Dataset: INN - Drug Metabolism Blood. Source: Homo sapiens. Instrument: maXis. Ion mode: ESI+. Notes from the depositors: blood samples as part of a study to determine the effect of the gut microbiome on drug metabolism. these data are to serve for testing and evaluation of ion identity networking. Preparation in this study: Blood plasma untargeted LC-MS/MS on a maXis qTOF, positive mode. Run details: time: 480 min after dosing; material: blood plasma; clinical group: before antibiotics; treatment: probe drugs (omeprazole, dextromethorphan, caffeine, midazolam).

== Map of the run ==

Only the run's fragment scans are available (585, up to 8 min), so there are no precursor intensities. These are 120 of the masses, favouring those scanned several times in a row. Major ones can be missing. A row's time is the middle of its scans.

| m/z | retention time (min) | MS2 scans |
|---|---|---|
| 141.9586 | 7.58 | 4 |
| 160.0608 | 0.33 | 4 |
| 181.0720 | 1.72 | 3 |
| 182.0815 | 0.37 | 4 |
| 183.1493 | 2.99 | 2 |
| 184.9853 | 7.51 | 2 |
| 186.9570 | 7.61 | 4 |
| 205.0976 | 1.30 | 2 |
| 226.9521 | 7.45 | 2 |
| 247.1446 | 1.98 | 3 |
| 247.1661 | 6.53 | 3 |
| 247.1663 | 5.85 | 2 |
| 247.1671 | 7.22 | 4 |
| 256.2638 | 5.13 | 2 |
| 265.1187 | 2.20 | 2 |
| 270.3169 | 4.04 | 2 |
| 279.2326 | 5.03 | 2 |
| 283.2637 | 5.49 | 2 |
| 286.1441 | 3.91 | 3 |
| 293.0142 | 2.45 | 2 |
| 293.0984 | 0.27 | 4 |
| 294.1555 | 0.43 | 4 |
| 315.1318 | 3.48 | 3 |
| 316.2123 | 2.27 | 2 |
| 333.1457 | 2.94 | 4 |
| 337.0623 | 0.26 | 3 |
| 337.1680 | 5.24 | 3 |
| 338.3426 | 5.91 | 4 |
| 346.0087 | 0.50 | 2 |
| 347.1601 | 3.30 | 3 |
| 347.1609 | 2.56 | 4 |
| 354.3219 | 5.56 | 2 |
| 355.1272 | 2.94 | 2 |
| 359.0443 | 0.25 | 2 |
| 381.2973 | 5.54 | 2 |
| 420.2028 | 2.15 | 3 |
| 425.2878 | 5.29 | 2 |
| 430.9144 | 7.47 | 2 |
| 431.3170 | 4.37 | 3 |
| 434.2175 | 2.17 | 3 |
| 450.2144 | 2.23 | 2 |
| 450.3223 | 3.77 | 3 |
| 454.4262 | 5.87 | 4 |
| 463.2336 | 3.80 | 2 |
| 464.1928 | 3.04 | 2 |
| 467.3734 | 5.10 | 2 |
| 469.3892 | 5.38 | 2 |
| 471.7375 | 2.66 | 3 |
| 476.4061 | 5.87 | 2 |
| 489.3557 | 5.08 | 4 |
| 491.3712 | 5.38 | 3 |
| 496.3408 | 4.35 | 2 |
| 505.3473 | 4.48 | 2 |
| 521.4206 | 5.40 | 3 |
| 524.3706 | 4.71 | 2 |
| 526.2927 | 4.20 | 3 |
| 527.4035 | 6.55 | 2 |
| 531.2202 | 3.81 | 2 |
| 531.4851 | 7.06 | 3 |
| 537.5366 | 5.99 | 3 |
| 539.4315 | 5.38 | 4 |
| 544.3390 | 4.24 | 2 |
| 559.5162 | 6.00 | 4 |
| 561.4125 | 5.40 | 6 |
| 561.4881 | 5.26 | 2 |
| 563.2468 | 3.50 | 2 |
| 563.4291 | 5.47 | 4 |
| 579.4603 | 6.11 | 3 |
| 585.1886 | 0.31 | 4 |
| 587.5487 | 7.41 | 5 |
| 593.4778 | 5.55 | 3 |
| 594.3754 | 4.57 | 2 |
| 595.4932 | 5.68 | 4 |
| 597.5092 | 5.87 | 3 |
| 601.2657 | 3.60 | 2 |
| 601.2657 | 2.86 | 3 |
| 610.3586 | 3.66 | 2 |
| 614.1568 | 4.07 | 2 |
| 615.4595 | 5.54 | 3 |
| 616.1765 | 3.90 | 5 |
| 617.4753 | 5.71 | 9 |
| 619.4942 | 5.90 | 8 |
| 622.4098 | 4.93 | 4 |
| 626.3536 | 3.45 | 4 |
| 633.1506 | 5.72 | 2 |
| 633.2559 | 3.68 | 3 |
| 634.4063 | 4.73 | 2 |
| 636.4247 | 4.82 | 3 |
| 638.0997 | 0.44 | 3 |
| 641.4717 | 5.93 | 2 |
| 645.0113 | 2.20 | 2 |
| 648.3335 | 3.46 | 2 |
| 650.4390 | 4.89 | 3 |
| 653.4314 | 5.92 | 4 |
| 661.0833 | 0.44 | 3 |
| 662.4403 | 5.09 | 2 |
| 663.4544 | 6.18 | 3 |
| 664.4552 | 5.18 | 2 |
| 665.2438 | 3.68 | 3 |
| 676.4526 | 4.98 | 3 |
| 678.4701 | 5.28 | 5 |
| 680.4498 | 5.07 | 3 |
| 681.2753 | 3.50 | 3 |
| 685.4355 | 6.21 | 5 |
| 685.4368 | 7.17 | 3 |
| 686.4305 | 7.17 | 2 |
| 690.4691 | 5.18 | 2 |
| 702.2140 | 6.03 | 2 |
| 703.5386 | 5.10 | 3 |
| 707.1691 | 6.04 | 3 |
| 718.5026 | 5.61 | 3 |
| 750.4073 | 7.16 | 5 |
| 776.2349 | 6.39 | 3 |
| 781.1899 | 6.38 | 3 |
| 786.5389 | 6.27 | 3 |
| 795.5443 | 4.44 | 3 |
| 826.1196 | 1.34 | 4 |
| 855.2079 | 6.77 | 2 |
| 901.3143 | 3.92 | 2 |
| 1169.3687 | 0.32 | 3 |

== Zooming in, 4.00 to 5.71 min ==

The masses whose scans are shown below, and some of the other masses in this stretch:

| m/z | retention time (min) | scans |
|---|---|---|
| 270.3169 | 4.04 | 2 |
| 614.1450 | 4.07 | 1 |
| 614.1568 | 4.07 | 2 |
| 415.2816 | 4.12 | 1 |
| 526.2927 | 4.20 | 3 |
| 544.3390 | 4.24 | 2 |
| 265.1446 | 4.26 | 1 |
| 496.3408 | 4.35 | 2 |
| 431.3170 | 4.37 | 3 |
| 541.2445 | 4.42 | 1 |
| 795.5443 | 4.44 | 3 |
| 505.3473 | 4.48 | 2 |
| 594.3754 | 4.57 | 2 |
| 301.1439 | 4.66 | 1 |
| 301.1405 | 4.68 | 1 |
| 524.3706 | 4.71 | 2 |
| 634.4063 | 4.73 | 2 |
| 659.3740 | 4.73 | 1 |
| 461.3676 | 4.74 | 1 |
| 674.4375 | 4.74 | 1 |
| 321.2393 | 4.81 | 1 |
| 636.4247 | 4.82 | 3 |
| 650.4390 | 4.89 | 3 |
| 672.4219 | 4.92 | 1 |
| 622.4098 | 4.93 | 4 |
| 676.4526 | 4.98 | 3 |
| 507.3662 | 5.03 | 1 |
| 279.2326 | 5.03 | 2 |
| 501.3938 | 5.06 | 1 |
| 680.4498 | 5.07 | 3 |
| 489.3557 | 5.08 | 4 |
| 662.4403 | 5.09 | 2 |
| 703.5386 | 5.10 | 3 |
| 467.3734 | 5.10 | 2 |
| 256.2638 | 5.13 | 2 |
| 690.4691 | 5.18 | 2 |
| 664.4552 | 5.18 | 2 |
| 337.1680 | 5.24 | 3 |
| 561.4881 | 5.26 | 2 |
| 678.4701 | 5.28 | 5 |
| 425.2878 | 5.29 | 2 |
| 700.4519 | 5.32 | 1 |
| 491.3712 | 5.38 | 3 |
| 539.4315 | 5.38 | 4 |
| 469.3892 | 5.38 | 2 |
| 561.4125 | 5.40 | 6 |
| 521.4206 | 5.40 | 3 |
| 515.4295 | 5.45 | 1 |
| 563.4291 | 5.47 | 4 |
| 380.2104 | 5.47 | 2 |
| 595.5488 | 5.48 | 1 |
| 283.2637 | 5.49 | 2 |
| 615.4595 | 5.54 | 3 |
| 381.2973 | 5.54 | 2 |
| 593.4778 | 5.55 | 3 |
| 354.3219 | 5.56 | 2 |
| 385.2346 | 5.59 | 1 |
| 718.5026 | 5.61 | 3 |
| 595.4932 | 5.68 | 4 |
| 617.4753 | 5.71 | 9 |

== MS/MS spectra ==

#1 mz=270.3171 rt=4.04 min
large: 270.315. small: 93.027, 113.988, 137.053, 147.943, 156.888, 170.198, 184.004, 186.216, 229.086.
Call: Ion formula C18H40N+; adduct and structure open. A better scan would help confirm this.

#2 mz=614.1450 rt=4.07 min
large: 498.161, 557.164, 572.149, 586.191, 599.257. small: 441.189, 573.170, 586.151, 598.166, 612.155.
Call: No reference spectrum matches. No confident formula. Losses from the precursor: CO to 586.151.

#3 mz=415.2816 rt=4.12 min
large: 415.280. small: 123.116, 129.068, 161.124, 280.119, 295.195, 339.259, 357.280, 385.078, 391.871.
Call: Tentative composition C24H40NaO4+. A better scan would help confirm this.

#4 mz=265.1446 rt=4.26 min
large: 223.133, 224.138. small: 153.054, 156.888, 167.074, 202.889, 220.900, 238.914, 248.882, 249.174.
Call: Ion formula C15H21O4+; adduct and structure open. A better scan would help confirm this.
Peak assignments:
  153.054 = C8H9O3+
  223.133 = C13H19O3+ loss of C2H2O

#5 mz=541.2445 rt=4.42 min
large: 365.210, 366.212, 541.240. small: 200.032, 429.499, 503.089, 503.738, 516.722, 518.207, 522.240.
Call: Tentative composition C28H38NaO9+. A better scan would help confirm this.

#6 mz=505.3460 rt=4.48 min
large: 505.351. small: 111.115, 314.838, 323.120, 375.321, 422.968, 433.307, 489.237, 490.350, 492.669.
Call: Tentative composition C28H50NaO6+. A better scan would help confirm this.

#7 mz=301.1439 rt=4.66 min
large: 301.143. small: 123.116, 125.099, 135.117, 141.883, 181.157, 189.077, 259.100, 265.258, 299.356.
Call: Tentative composition C16H22NaO4+. A better scan would help confirm this.

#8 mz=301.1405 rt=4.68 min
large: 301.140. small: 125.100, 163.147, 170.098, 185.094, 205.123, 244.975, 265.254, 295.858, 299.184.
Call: Tentative composition C16H22NaO4+. A better scan would help confirm this.

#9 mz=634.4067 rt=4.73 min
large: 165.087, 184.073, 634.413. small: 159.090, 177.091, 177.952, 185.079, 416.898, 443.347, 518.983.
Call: Tentative composition C32H61NO9P+. A better scan would help confirm this.
Peak assignments:
  177.091 = C11H13O2+
  177.952 = C3HNO6P+
  184.073 = C5H15NO4P+
  185.079 = C9H13O4+
  634.413 = precursor

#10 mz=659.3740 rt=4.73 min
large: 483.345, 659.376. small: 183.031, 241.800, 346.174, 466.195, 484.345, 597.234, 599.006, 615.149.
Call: Tentative composition C35H56NaO10+. A better scan would help confirm this.
Peak assignments:
  483.345 = C29H48NaO4+
  659.376 = precursor

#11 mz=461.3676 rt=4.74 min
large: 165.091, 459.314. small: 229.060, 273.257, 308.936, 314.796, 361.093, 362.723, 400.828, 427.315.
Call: Tentative composition C29H49O4+. A better scan would help confirm this. Much of the strong signal is not assigned to this ion.

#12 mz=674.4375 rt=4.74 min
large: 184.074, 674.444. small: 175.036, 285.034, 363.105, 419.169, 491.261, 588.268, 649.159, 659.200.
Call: A weak lead: PS 29:1, C35H66NO10P, [M+H-H2O]+.
Peak assignments:
  175.036 = C3H12O6P+
  674.444 = precursor

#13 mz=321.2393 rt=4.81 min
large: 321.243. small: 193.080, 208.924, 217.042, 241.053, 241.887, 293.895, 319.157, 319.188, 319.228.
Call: Tentative composition C20H33O3+. A better scan would help confirm this.

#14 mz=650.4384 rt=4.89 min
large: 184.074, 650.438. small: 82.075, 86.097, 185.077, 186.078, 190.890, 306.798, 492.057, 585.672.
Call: Likely the lipid PC 25:1;O (C33H64NO9P, [M+H]+).
Peak assignments:
  86.097 = C5H12N+
  650.438 = precursor

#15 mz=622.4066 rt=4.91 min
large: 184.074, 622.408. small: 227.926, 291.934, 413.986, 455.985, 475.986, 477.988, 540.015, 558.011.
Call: Tentative composition C31H61NO9P+.

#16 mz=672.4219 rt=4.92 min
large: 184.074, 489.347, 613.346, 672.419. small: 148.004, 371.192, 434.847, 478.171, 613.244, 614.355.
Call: Comes out with scan 14, and together they fit one molecule, C33H64NO9P, as [M+H]+ there and [M+Na]+ here. Likely the lipid PC 25:1;O (C33H64NO9P, [M+Na]+).
Peak assignments:
  613.346 = C30H55NaO9P+ loss of C3H9N
  672.419 = precursor

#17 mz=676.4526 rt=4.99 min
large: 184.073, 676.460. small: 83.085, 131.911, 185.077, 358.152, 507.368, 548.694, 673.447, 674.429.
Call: A weak lead: PS 29:0, C35H68NO10P, [M+H-H2O]+.
Peak assignments:
  83.085 = C6H11+
  184.073 = C5H15NO4P+
  507.368 = C30H51O6+
  676.460 = precursor

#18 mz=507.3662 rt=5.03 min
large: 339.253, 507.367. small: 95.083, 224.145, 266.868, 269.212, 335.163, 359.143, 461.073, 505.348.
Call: Tentative composition C28H52NaO6+. A better scan would help confirm this.

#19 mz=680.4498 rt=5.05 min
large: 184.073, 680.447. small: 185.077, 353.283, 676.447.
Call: Ion formula C34H67NO10P+; adduct and structure open. Likely class: Glycerophospholipids. A better scan would help confirm this.
Peak assignments:
  184.073 = C5H15NO4P+
  680.447 = precursor

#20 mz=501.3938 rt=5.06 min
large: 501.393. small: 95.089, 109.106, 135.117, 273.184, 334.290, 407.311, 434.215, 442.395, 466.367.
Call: Tentative composition C32H53O4+. A better scan would help confirm this.

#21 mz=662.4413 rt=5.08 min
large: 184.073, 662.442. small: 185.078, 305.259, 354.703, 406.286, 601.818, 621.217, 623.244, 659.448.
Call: A weak lead: PS 28:0, C34H66NO10P, [M+H-H2O]+.
Peak assignments:
  184.073 = C5H15NO4P+
  662.442 = precursor

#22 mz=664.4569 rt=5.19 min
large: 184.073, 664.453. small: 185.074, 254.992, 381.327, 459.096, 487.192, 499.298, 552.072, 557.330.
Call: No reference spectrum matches. Formula candidates: C34H67NO9P+ 0.13.

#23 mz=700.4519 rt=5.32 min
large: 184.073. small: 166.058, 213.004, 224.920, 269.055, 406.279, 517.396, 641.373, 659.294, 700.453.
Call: Ion formula C35H68NNaO9P+; adduct and structure open. Likely class: Glycerophospholipids. This ion alone may not settle the call.
Peak assignments:
  641.373 = C32H59NaO9P+ loss of C3H9N
  700.453 = precursor

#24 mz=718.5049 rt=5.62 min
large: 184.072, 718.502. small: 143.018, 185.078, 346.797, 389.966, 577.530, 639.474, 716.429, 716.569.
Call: Tentative composition C38H73NO9P+.
Peak assignments:
  184.072 = C5H15NO4P+
  639.474 = C37H68O6P+ loss of CH5NO3
  718.502 = precursor

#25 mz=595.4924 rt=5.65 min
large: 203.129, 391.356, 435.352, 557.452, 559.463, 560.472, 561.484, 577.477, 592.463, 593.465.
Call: Tentative composition C36H67O6+. A better scan would help confirm this.

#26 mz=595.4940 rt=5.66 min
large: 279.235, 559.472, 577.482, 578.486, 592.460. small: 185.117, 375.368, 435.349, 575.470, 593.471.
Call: Tentative composition C36H67O6+.
Peak assignments:
  185.117 = C10H17O3+
  279.235 = C18H31O2+
  435.349 = C27H47O4+
  559.472 = C36H63O4+ loss of 2 H2O
  577.482 = C36H65O5+ loss of H2O

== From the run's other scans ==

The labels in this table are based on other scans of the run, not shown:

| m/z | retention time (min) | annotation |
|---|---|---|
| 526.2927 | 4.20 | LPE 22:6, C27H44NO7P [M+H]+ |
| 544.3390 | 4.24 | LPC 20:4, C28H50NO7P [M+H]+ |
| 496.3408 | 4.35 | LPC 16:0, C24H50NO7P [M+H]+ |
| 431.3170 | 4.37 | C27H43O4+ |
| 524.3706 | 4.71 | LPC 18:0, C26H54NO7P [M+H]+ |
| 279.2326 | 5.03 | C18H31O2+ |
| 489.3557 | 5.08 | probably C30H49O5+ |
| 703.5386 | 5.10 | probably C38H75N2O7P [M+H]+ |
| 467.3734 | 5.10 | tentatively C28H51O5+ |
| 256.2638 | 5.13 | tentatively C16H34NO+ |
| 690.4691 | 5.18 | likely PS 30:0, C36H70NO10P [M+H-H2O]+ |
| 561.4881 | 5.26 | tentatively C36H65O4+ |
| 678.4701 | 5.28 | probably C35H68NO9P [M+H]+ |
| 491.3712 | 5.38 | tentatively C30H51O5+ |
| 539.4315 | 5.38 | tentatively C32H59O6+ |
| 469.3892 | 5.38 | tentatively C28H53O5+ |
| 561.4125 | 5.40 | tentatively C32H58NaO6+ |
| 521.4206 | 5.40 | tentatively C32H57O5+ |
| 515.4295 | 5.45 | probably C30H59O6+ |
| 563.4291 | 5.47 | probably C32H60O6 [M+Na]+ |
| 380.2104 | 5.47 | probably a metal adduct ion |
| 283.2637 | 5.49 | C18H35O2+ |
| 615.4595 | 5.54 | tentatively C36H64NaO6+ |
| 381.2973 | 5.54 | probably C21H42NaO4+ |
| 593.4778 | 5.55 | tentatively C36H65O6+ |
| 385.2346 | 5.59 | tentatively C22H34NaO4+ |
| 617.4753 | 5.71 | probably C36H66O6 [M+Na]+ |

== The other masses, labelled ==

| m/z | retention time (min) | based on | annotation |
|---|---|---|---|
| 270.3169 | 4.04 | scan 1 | probably C18H40N+ |
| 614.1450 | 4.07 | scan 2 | no label |
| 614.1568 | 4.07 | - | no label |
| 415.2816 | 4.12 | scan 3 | tentatively C24H40NaO4+ |
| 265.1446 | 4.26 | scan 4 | probably C15H21O4+ |
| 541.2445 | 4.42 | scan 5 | tentatively C28H38NaO9+ |
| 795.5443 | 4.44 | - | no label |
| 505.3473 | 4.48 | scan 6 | tentatively C28H50NaO6+ |
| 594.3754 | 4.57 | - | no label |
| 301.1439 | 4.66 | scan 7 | tentatively C16H22NaO4+ |
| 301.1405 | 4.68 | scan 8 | tentatively C16H22NaO4+ |
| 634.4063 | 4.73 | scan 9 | tentatively C32H61NO9P+ |
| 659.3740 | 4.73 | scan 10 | tentatively C35H56NaO10+ |
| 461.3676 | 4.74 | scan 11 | tentatively C29H49O4+ (the spectrum may be mixed) |
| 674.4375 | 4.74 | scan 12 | tentatively PS 29:1, C35H66NO10P [M+H-H2O]+ |
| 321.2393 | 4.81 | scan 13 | tentatively C20H33O3+ |
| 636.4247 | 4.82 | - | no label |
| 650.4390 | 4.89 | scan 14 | likely PC 25:1;O, C33H64NO9P [M+H]+ |
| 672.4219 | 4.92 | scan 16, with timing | probably [M+Na]+ of the molecule that gives 650.4390 (likely PC 25:1;O) |
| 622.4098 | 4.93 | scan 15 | tentatively C31H61NO9P+ |
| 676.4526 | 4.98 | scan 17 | tentatively PS 29:0, C35H68NO10P [M+H-H2O]+ |
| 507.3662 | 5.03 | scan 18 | tentatively C28H52NaO6+ |
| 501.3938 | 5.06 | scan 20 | tentatively C32H53O4+ |
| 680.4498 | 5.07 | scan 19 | probably C34H67NO10P+ |
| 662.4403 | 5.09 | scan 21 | tentatively PS 28:0, C34H66NO10P [M+H-H2O]+ |
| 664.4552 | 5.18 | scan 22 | no label |
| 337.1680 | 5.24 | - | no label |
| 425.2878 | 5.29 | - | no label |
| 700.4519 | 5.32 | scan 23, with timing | probably [M+Na]+ of the molecule that gives 678.4701 (C35H68NO9P) |
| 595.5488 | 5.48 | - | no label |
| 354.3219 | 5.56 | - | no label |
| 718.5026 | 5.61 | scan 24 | tentatively C38H73NO9P+ |
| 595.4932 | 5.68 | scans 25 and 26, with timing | probably [M+H]+ of the molecule that gives 617.4753 (C36H66O6) |

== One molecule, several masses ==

- At 4.89 min, 2 masses probably come from one molecule, likely PC 25:1;O (C33H64NO9P): 650.4390 [M+H]+ and 672.4219 [M+Na]+.
- At 5.28 min, 2 masses probably come from one molecule, C35H68NO9P: 678.4701 [M+H]+ and 700.4519 [M+Na]+.
- At 5.71 min, 2 masses probably come from one molecule, C36H66O6: 617.4753 [M+Na]+ and 595.4932 [M+H]+.